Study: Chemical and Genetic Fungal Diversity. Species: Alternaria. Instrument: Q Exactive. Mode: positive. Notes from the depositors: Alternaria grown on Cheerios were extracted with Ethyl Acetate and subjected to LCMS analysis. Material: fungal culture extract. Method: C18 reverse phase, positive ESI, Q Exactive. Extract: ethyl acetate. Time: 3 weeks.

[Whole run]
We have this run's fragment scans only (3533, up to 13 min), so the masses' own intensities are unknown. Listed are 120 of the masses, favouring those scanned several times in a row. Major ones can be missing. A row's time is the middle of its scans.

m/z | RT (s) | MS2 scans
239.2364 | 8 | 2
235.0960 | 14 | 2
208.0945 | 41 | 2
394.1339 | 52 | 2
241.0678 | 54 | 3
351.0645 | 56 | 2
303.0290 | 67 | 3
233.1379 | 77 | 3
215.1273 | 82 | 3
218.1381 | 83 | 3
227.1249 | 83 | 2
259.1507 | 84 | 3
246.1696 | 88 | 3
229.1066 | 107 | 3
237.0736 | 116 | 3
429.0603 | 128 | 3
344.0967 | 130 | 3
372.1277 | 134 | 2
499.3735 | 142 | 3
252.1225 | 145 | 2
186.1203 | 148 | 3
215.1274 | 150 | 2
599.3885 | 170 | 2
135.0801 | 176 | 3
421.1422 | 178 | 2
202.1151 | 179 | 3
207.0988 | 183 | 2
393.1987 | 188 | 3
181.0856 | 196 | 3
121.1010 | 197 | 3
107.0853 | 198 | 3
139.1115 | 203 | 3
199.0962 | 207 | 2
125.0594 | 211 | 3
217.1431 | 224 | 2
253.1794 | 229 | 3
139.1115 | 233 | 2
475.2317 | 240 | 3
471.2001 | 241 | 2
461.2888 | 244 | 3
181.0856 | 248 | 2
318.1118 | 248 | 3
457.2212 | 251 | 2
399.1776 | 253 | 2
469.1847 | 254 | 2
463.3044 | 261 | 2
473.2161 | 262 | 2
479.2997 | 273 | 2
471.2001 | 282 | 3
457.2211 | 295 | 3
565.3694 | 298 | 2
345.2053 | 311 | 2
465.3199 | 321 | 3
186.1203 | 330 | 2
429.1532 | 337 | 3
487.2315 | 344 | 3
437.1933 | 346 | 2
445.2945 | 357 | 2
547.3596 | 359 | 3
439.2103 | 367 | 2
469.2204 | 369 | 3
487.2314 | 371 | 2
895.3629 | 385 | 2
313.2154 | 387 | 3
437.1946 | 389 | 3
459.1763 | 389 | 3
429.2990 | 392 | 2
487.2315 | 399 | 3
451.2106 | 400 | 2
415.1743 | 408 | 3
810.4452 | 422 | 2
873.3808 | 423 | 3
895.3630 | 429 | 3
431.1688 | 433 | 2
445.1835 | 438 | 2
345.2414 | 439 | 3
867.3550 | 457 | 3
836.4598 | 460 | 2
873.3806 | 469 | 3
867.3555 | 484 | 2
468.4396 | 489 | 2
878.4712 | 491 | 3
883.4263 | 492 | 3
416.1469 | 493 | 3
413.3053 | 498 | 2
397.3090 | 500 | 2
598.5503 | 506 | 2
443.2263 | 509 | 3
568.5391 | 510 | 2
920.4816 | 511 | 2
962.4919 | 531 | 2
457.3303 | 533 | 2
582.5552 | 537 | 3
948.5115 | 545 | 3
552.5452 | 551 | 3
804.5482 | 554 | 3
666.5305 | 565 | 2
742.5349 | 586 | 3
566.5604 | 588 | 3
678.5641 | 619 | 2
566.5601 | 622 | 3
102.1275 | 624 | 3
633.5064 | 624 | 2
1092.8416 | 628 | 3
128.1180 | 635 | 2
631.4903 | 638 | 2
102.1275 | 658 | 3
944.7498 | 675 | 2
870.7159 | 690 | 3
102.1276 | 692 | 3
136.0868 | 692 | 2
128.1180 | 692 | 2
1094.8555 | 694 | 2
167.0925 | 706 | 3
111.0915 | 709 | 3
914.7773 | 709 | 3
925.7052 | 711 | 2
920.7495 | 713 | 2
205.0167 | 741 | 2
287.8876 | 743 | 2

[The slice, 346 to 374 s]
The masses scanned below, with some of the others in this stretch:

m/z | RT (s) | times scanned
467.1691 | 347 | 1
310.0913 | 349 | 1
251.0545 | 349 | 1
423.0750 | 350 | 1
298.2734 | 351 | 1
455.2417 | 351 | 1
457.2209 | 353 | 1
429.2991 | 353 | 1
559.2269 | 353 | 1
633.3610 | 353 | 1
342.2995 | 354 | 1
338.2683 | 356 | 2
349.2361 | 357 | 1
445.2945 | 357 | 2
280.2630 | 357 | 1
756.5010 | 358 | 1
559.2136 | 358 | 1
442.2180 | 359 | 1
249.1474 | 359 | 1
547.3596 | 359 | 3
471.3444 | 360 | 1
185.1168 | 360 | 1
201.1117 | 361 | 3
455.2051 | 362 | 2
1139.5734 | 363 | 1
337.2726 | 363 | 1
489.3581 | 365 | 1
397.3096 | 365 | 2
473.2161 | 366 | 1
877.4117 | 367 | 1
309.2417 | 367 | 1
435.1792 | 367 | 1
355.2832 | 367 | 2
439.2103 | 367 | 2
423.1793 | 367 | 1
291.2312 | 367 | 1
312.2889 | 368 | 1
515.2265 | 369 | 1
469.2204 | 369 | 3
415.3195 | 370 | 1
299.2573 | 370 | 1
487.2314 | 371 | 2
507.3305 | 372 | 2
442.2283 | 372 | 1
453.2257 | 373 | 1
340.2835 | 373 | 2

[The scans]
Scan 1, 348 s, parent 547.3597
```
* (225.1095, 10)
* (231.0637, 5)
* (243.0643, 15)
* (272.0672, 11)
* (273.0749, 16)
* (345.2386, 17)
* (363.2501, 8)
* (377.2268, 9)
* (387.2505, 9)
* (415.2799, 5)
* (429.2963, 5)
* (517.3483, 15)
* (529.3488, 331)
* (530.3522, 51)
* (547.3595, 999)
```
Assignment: Ion C30H52NaO7+, likely [M+Na]+ of C30H52O7; structure open. Likely class: Prenol lipids.
Fragment ions:
- 345.2386: C20H34NaO3+
- 517.3483: C29H50NaO6+ (loss of CH2O)
- 529.3488: C30H50NaO6+ (loss of H2O)
- 547.3595: C30H52NaO7+ precursor

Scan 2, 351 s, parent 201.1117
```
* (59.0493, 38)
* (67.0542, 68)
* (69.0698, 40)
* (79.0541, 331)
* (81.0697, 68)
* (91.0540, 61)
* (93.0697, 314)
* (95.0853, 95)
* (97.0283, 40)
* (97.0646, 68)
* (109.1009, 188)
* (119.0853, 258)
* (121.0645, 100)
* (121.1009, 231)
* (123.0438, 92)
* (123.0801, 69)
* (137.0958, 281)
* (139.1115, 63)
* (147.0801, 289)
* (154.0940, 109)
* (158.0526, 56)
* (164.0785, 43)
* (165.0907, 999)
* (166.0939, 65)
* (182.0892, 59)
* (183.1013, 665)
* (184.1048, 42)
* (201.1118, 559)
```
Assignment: Ion C10H17O4+, likely [M+H]+ of C10H16O4; structure open.
Fragment ions:
- 67.0542: C5H7+
- 69.0698: C5H9+
- 79.0541: C6H7+
- 81.0697: C6H9+
- 91.0540: C7H7+
- 93.0697: C7H9+
- 95.0853: C7H11+
- 97.0283: C5H5O2+
- 97.0646: C6H9O+
- 109.1009: C8H13+ (loss of C2H4O4)
- 119.0853: C9H11+
- 121.0645: C8H9O+
- 123.0438: C7H7O2+
- 123.0801: C8H11O+ (loss of C2H6O3)
- 137.0958: C9H13O+ (loss of CH2O2 + H2O)
- 139.1115: C9H15O+ (loss of CH2O3)
- 147.0801: C10H11O+ (loss of 3 H2O)
- 165.0907: C10H13O2+ (loss of 2 H2O)
- 183.1013: C10H15O3+ (loss of H2O)
- 201.1118: C10H17O4+ precursor

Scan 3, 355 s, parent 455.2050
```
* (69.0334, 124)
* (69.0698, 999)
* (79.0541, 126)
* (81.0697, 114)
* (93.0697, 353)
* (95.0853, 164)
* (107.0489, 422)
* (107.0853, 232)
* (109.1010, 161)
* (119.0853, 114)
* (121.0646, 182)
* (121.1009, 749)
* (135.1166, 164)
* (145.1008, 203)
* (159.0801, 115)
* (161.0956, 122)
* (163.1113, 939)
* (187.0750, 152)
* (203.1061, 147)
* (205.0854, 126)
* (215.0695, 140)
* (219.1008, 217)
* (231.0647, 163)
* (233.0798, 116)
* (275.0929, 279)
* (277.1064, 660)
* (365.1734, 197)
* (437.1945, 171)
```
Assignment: The ion is C26H31O7+.
Fragment ions:
- 69.0334: C4H5O+
- 69.0698: C5H9+
- 79.0541: C6H7+
- 81.0697: C6H9+
- 93.0697: C7H9+
- 95.0853: C7H11+
- 107.0489: C7H7O+
- 107.0853: C8H11+
- 109.1010: C8H13+
- 119.0853: C9H11+
- 121.0646: C8H9O+
- 135.1166: C10H15+
- 145.1008: C11H13+
- 159.0801: C11H11O+
- 161.0956: C11H13O+
- 163.1113: C11H15O+
- 187.0750: C12H11O2+
- 203.1061: C13H15O2+
- 205.0854: C12H13O3+
- 215.0695: C13H11O3+
- 219.1008: C13H15O3+
- 231.0647: C13H11O4+
- 233.0798: C13H13O4+
- 277.1064: C15H17O5+
- 365.1734: C23H25O4+ (loss of C3H6O3)
- 437.1945: C26H29O6+ (loss of H2O)

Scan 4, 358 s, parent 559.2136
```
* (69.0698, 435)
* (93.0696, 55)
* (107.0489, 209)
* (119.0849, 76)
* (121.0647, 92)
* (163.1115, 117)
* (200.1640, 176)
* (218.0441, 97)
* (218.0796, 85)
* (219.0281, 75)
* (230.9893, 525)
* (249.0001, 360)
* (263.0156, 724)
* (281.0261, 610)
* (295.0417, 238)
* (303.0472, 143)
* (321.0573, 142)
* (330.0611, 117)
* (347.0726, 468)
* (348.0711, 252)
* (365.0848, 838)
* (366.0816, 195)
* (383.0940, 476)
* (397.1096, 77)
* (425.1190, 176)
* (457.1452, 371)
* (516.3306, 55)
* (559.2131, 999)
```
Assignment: Fragments with one fitting formula: 163.1115 C11H15O+, 121.0647 C8H9O+, 119.0849 C9H11+, 107.0489 C7H7O+, 93.0696 C7H9+, 69.0698 C5H9+. No formula scored well. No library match.

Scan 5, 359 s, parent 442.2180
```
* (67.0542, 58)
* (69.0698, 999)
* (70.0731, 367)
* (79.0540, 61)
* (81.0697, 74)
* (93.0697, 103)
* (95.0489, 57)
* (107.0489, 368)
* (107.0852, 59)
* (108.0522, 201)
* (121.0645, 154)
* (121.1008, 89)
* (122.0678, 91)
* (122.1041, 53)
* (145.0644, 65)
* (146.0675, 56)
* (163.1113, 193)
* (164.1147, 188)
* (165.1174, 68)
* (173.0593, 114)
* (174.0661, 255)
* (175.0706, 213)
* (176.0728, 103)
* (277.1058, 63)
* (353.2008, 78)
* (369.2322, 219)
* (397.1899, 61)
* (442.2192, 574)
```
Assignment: Fragments with one fitting formula: 163.1113 C11H15O+, 121.0645 C8H9O+, 107.0852 C8H11+, 107.0489 C7H7O+, 95.0489 C6H7O+, 93.0697 C7H9+, 81.0697 C6H9+, 79.0540 C6H7+, 69.0698 C5H9+, 67.0542 C5H7+. No formula scored well. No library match.

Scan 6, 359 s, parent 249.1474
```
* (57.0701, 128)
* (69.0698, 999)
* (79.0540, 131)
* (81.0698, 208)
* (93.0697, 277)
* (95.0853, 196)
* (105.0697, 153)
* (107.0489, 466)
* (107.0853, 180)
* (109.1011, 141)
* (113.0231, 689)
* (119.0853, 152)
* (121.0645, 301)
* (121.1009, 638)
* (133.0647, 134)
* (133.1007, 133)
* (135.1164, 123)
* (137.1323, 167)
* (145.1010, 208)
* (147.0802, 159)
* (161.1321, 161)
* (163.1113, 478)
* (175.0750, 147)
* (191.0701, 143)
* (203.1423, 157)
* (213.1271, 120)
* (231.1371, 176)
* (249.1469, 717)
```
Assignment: The ion is C15H21O3+.
Fragment ions:
- 57.0701: C4H9+
- 69.0698: C5H9+
- 79.0540: C6H7+
- 81.0698: C6H9+
- 93.0697: C7H9+
- 95.0853: C7H11+
- 105.0697: C8H9+
- 107.0489: C7H7O+
- 107.0853: C8H11+
- 109.1011: C8H13+
- 113.0231: C5H5O3+
- 119.0853: C9H11+
- 121.0645: C8H9O+
- 133.0647: C9H9O+
- 133.1007: C10H13+
- 135.1164: C10H15+
- 137.1323: C10H17+
- 145.1010: C11H13+
- 147.0802: C10H11O+
- 161.1321: C12H17+ (loss of C3H4O3)
- 163.1113: C11H15O+ (loss of C4H6O2)
- 175.0750: C11H11O2+ (loss of C4H10O)
- 191.0701: C11H11O3+ (loss of C4H10)
- 203.1423: C14H19O+ (loss of CH2O2)
- 213.1271: C15H17O+ (loss of 2 H2O)
- 231.1371: C15H19O2+ (loss of H2O)
- 249.1469: C15H21O3+ precursor

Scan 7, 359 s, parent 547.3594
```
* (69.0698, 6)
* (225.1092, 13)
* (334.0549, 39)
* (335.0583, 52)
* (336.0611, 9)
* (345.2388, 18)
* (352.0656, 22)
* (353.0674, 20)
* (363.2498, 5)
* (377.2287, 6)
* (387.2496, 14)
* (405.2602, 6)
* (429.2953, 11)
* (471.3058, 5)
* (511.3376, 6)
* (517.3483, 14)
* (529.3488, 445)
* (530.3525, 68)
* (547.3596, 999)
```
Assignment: Ion C30H52NaO7+, likely [M+Na]+ of C30H52O7; structure open. Likely class: Prenol lipids.
Fragment ions:
- 345.2388: C20H34NaO3+
- 529.3488: C30H50NaO6+ (loss of H2O)
- 547.3596: C30H52NaO7+ precursor

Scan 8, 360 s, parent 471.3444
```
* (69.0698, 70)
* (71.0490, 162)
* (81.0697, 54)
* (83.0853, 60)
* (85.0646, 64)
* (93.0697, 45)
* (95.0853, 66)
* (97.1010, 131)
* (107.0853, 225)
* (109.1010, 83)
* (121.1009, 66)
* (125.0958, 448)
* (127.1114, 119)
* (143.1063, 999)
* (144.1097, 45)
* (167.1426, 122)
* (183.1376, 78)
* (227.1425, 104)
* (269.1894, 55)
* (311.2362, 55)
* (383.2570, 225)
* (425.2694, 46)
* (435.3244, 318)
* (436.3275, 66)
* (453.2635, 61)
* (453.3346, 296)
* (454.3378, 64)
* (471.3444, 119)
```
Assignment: Ion C30H47O4+, likely [M+H]+ of C30H46O4; structure open.
Fragment ions:
- 69.0698: C5H9+
- 71.0490: C4H7O+
- 81.0697: C6H9+
- 83.0853: C6H11+
- 85.0646: C5H9O+
- 93.0697: C7H9+
- 95.0853: C7H11+
- 97.1010: C7H13+
- 107.0853: C8H11+
- 109.1010: C8H13+
- 125.0958: C8H13O+
- 127.1114: C8H15O+
- 143.1063: C8H15O2+
- 167.1426: C11H19O+
- 183.1376: C11H19O2+
- 227.1425: C16H19O+
- 269.1894: C19H25O+
- 311.2362: C22H31O+
- 383.2570: C25H35O3+ (loss of C5H12O)
- 435.3244: C30H43O2+ (loss of 2 H2O)
- 453.3346: C30H45O3+ (loss of H2O)
- 471.3444: C30H47O4+ precursor

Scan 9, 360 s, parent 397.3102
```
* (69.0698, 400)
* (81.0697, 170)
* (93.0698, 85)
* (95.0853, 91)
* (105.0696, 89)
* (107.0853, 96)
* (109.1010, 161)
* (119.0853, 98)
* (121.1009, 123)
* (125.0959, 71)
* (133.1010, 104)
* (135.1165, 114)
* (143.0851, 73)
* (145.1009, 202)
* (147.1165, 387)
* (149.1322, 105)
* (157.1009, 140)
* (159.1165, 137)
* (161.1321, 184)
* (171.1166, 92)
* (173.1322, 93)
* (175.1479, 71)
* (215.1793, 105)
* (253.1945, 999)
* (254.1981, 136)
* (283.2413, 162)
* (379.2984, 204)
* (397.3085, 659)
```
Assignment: The ion is C27H41O2+.
Fragment ions:
- 69.0698: C5H9+
- 81.0697: C6H9+
- 93.0698: C7H9+
- 95.0853: C7H11+
- 105.0696: C8H9+
- 107.0853: C8H11+
- 109.1010: C8H13+
- 119.0853: C9H11+
- 125.0959: C8H13O+
- 133.1010: C10H13+
- 135.1165: C10H15+
- 143.0851: C11H11+
- 145.1009: C11H13+
- 147.1165: C11H15+
- 149.1322: C11H17+
- 157.1009: C12H13+
- 159.1165: C12H15+
- 161.1321: C12H17+
- 171.1166: C13H15+
- 173.1322: C13H17+
- 175.1479: C13H19+
- 215.1793: C16H23+
- 253.1945: C19H25+
- 283.2413: C21H31+
- 379.2984: C27H39O+ (loss of H2O)
- 397.3085: C27H41O2+ precursor

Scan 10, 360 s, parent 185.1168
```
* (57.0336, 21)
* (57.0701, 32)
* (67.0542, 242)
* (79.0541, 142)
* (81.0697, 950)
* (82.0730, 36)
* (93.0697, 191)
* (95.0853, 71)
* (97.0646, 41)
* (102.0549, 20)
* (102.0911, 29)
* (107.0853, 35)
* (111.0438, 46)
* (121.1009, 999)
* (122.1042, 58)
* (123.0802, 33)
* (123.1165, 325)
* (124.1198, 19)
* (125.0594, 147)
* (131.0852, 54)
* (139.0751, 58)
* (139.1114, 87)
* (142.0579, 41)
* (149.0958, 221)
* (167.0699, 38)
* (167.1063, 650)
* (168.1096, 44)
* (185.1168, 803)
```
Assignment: Ion C10H17O3+, likely [M+H]+ of C10H16O3; structure open.
Fragment ions:
- 67.0542: C5H7+
- 79.0541: C6H7+
- 81.0697: C6H9+
- 93.0697: C7H9+ (loss of C3H8O3)
- 95.0853: C7H11+ (loss of C3H6O3)
- 97.0646: C6H9O+ (loss of C4H8O2)
- 111.0438: C6H7O2+ (loss of C4H10O)
- 123.1165: C9H15+ (loss of CH2O3)
- 125.0594: C7H9O2+ (loss of C3H8O)
- 131.0852: C10H11+ (loss of 3 H2O)
- 139.0751: C8H11O2+ (loss of C2H6O)
- 139.1114: C9H15O+ (loss of CH2O2)
- 149.0958: C10H13O+ (loss of 2 H2O)
- 167.1063: C10H15O2+ (loss of H2O)
- 185.1168: C10H17O3+ precursor

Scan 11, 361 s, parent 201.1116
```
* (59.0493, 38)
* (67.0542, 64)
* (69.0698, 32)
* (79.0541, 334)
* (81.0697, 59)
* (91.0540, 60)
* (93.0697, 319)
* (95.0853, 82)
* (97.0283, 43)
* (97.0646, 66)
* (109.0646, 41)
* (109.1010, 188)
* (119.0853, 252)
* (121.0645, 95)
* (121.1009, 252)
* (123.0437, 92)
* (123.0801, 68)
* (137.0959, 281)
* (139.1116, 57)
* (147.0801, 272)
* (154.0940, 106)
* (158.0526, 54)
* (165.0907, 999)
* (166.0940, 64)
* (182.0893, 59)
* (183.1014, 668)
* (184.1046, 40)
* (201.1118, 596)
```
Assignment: The ion is C10H17O4+.
Fragment ions:
- 67.0542: C5H7+
- 79.0541: C6H7+
- 81.0697: C6H9+
- 91.0540: C7H7+
- 93.0697: C7H9+
- 95.0853: C7H11+
- 97.0283: C5H5O2+
- 97.0646: C6H9O+
- 109.0646: C7H9O+ (loss of C3H8O3)
- 109.1010: C8H13+ (loss of C2H4O4)
- 119.0853: C9H11+
- 121.0645: C8H9O+
- 123.0437: C7H7O2+
- 123.0801: C8H11O+ (loss of C2H6O3)
- 137.0959: C9H13O+ (loss of CH2O2 + H2O)
- 139.1116: C9H15O+ (loss of CH2O3)
- 147.0801: C10H11O+ (loss of 3 H2O)
- 165.0907: C10H13O2+ (loss of 2 H2O)
- 183.1014: C10H15O3+ (loss of H2O)
- 201.1118: C10H17O4+ precursor

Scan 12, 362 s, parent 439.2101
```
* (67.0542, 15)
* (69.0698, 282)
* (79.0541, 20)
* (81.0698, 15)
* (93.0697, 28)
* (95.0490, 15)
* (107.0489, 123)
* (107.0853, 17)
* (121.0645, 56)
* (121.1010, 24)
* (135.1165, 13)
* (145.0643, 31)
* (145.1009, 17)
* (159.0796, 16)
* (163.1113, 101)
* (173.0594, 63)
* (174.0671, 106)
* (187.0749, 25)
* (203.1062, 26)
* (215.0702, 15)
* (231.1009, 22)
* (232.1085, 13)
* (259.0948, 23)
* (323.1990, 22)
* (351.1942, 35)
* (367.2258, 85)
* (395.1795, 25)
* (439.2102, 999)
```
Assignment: Ion C26H31O6+, likely [M+H]+ of C26H30O6; structure open.
Candidates for C26H30O6 [M+H]+, with the chance of each:
- CCC(C)C=CC=CC=CC(=O)C=C(O)C1=C2CC3=C(COC(C)C3)C(=O)C2(C)OC1=O (in silico) 0.10
- something else 0.90
Fragment ions:
- 67.0542: C5H7+
- 69.0698: C5H9+
- 79.0541: C6H7+
- 81.0698: C6H9+
- 93.0697: C7H9+
- 95.0490: C6H7O+
- 107.0489: C7H7O+
- 107.0853: C8H11+
- 121.0645: C8H9O+
- 135.1165: C10H15+
- 145.0643: C10H9O+
- 145.1009: C11H13+
- 159.0796: C11H11O+
- 163.1113: C11H15O+
- 173.0594: C11H9O2+
- 174.0671: C11H10O2+•
- 187.0749: C12H11O2+
- 203.1062: C13H15O2+
- 215.0702: C13H11O3+
- 231.1009: C14H15O3+
- 323.1990: C22H27O2+
- 351.1942: C23H27O3+ (loss of C3H4O3)
- 367.2258: C24H31O3+ (loss of C2O3)
- 439.2102: C26H31O6+ precursor

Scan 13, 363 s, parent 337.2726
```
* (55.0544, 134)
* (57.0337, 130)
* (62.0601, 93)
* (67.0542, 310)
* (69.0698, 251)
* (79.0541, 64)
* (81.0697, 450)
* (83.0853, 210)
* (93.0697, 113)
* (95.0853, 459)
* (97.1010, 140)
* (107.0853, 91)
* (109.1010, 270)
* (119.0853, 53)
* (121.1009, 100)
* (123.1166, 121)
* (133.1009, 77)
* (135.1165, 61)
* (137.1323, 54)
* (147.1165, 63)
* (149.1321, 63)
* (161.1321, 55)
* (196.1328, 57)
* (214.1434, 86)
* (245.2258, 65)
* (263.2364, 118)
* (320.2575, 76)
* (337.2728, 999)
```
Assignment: A weak lead: MG 18:2, C21H38O4, [M+H-H2O]+.
Fragment ions:
- 55.0544: C4H7+
- 57.0337: C3H5O+
- 67.0542: C5H7+
- 69.0698: C5H9+
- 79.0541: C6H7+
- 81.0697: C6H9+
- 83.0853: C6H11+
- 93.0697: C7H9+
- 95.0853: C7H11+
- 97.1010: C7H13+
- 107.0853: C8H11+
- 109.1010: C8H13+
- 119.0853: C9H11+
- 123.1166: C9H15+
- 133.1009: C10H13+
- 135.1165: C10H15+
- 137.1323: C10H17+
- 147.1165: C11H15+
- 149.1321: C11H17+
- 161.1321: C12H17+
- 245.2258: C18H29+ (loss of C3H8O3)
- 263.2364: C18H31O+ (loss of C3H6O2)
- 337.2728: C21H37O3+ precursor

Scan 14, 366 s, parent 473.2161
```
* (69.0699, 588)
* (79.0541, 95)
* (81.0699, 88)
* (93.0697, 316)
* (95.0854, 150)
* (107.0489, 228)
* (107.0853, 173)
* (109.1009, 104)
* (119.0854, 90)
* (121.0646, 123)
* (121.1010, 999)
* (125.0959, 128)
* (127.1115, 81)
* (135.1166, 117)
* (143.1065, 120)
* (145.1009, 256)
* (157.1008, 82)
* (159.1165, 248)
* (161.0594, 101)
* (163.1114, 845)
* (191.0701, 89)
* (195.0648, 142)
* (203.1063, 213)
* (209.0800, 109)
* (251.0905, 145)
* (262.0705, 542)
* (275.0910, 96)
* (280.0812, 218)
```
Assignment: Ion C26H33O8+, likely [M+H]+ of C26H32O8; structure open. This scan alone may not settle the call.
Fragment ions:
- 69.0699: C5H9+
- 79.0541: C6H7+
- 81.0699: C6H9+
- 93.0697: C7H9+
- 95.0854: C7H11+
- 107.0489: C7H7O+
- 107.0853: C8H11+
- 109.1009: C8H13+
- 119.0854: C9H11+
- 121.0646: C8H9O+
- 125.0959: C8H13O+
- 127.1115: C8H15O+
- 135.1166: C10H15+
- 143.1065: C8H15O2+
- 145.1009: C11H13+
- 157.1008: C12H13+
- 159.1165: C12H15+
- 161.0594: C10H9O2+
- 163.1114: C11H15O+
- 191.0701: C11H11O3+
- 195.0648: C10H11O4+
- 203.1063: C13H15O2+
- 209.0800: C11H13O4+
- 251.0905: C13H15O5+
- 275.0910: C15H15O5+

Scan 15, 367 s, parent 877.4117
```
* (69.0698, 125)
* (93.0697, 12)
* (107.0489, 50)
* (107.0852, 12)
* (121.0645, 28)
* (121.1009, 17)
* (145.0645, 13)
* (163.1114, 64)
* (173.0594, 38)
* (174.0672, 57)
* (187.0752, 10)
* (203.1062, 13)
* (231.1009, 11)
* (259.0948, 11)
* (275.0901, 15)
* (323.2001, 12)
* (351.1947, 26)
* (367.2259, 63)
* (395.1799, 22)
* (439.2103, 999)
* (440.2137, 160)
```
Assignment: Appears at about the same time as scan 12, and together they fit one molecule, C26H30O6, as [M+H]+ there and [2M+H]+ here. That would make the ion C52H61O12+.
Fragment ions:
- 69.0698: C5H9+
- 107.0489: C7H7O+
- 163.1114: C11H15O+
- 367.2259: C24H31O3+
- 439.2103: C26H31O6+

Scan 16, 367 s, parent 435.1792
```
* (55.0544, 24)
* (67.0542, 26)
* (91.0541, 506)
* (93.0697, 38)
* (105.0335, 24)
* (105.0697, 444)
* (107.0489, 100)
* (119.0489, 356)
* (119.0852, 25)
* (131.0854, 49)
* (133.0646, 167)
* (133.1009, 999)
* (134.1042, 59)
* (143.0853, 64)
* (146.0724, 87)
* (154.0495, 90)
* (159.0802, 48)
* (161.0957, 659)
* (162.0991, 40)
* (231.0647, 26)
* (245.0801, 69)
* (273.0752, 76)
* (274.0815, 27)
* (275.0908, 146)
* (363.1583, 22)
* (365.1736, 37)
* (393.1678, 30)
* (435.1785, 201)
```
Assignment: Ion formula probably C26H27O6+.
Fragment ions:
- 91.0541: C7H7+
- 105.0697: C8H9+
- 107.0489: C7H7O+
- 119.0489: C8H7O+
- 131.0854: C10H11+
- 133.0646: C9H9O+
- 133.1009: C10H13+
- 143.0853: C11H11+
- 159.0802: C11H11O+
- 161.0957: C11H13O+
- 245.0801: C14H13O4+
- 273.0752: C15H13O5+
- 275.0908: C15H15O5+
- 435.1785: C26H27O6+ precursor

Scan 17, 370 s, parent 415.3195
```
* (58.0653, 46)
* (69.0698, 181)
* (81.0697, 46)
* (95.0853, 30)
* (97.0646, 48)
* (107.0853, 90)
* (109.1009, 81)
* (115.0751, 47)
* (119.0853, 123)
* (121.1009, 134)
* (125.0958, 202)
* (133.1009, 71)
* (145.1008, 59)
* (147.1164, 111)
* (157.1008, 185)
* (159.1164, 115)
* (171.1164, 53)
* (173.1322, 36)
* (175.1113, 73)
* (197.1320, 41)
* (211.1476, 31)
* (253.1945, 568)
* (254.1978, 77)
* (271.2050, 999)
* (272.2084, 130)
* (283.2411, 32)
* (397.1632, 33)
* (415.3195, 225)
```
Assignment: C27H42O3, [M+H]+: diosgenin or an isomer (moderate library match). CC1CCC2(OC1)OC1CC3C4CC=C5CC(O)CCC5(C)C4CCC3(C)C1C2C. Class: Lipids and lipid-like molecules > Prenol lipids.
Fragment ions:
- 107.0853: C8H11+
- 109.1009: C8H13+
- 115.0751: C6H11O2+
- 119.0853: C9H11+
- 125.0958: C8H13O+
- 133.1009: C10H13+
- 145.1008: C11H13+
- 147.1164: C11H15+
- 157.1008: C12H13+
- 159.1164: C12H15+
- 171.1164: C13H15+
- 173.1322: C13H17+
- 175.1113: C12H15O+
- 197.1320: C15H17+
- 211.1476: C16H19+
- 253.1945: C19H25+
- 271.2050: C19H27O+
- 283.2411: C21H31+
- 415.3195: C27H43O3+ precursor

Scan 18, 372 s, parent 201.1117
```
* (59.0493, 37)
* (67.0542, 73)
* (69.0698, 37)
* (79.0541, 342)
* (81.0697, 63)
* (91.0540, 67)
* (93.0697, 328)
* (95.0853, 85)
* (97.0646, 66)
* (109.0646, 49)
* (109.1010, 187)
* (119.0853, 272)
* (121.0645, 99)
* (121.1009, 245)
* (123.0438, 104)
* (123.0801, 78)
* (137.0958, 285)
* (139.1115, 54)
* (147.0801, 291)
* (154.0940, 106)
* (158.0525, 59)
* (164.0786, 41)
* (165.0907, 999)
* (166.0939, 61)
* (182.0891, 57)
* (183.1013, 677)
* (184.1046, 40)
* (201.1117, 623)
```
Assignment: Ion C10H17O4+, likely [M+H]+ of C10H16O4; structure open.
Fragment ions:
- 67.0542: C5H7+
- 79.0541: C6H7+
- 81.0697: C6H9+
- 91.0540: C7H7+
- 93.0697: C7H9+
- 95.0853: C7H11+
- 97.0646: C6H9O+
- 109.0646: C7H9O+ (loss of C3H8O3)
- 109.1010: C8H13+ (loss of C2H4O4)
- 119.0853: C9H11+
- 121.0645: C8H9O+
- 123.0438: C7H7O2+
- 123.0801: C8H11O+ (loss of C2H6O3)
- 137.0958: C9H13O+ (loss of CH2O2 + H2O)
- 139.1115: C9H15O+ (loss of CH2O3)
- 147.0801: C10H11O+ (loss of 3 H2O)
- 165.0907: C10H13O2+ (loss of 2 H2O)
- 183.1013: C10H15O3+ (loss of H2O)
- 201.1117: C10H17O4+ precursor

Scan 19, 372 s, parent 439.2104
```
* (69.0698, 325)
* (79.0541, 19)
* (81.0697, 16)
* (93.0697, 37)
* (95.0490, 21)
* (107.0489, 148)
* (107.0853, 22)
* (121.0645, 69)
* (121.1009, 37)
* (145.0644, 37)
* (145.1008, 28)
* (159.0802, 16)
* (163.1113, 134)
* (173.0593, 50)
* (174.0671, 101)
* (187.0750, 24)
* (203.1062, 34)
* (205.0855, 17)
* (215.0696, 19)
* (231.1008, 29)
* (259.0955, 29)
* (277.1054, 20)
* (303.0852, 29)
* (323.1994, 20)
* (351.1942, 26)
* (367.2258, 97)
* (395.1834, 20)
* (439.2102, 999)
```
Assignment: The ion is C26H31O6+.
Fragment ions:
- 69.0698: C5H9+
- 79.0541: C6H7+
- 81.0697: C6H9+
- 93.0697: C7H9+
- 95.0490: C6H7O+
- 107.0489: C7H7O+
- 107.0853: C8H11+
- 121.0645: C8H9O+
- 145.0644: C10H9O+
- 145.1008: C11H13+
- 159.0802: C11H11O+
- 163.1113: C11H15O+
- 173.0593: C11H9O2+
- 174.0671: C11H10O2+•
- 187.0750: C12H11O2+
- 203.1062: C13H15O2+
- 205.0855: C12H13O3+
- 215.0696: C13H11O3+
- 231.1008: C14H15O3+
- 259.0955: C15H15O4+
- 303.0852: C16H15O6+
- 323.1994: C22H27O2+
- 351.1942: C23H27O3+ (loss of C3H4O3)
- 367.2258: C24H31O3+ (loss of C2O3)
- 395.1834: C24H27O5+ (loss of C2H4O)
- 439.2102: C26H31O6+ precursor

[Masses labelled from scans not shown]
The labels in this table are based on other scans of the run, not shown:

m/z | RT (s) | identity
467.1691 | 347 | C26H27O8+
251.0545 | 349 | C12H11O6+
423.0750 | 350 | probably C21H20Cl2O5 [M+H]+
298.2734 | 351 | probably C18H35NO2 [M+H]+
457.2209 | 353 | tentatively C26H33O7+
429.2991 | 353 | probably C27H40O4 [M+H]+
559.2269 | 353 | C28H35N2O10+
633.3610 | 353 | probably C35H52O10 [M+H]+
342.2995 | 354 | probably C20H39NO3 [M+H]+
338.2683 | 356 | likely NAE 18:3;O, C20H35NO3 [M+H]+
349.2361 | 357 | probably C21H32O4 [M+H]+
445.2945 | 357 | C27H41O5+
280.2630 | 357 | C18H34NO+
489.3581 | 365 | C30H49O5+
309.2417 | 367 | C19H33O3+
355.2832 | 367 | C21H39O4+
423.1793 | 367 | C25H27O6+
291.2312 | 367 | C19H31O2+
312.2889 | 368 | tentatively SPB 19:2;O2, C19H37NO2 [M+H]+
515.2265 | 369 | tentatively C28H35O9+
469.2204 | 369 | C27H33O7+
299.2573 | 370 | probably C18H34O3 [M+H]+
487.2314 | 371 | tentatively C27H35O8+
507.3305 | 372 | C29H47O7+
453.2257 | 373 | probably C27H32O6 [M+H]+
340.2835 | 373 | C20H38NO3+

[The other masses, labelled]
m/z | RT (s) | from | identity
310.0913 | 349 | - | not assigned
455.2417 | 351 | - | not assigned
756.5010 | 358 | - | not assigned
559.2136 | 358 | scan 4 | not assigned
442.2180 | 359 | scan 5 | not assigned
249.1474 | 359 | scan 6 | C15H21O3+
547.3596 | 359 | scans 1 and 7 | probably C30H52O7 [M+Na]+
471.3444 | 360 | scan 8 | probably C30H46O4 [M+H]+
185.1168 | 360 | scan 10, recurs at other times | probably C10H16O3 [M+H]+ (perhaps background, or a peak's tail)
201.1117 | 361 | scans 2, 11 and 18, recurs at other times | probably C10H16O4 [M+H]+ (perhaps background, or a peak's tail)
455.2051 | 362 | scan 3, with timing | probably [M+H-H2O]+ of the molecule that gives 473.2161 (C26H32O8)
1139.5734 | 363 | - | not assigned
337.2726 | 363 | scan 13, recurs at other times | tentatively MG 18:2, C21H38O4 [M+H-H2O]+ (perhaps background, or a peak's tail)
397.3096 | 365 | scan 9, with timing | probably [M+H-H2O]+ of the molecule that gives 415.3195 (tentatively diosgenin or an isomer)
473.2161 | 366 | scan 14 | probably C26H32O8 [M+H]+
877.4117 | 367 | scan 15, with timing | probably [2M+H]+ of the molecule that gives 439.2103 (C26H30O6)
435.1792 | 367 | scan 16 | tentatively C26H27O6+
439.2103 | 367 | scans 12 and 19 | probably C26H30O6 [M+H]+
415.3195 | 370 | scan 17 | tentatively diosgenin or an isomer, C27H42O3 [M+H]+
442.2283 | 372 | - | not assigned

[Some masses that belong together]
- At 366 s, 2 masses probably come from one molecule, C26H32O8: 473.2161 [M+H]+ and 455.2051 [M+H-H2O]+.
- At 367 s, 2 masses probably come from one molecule, C26H30O6: 439.2103 [M+H]+ and 877.4117 [2M+H]+.
- At 370 s, 2 masses probably come from one molecule, tentatively diosgenin or an isomer (C27H42O3): 415.3195 [M+H]+ and 397.3096 [M+H-H2O]+.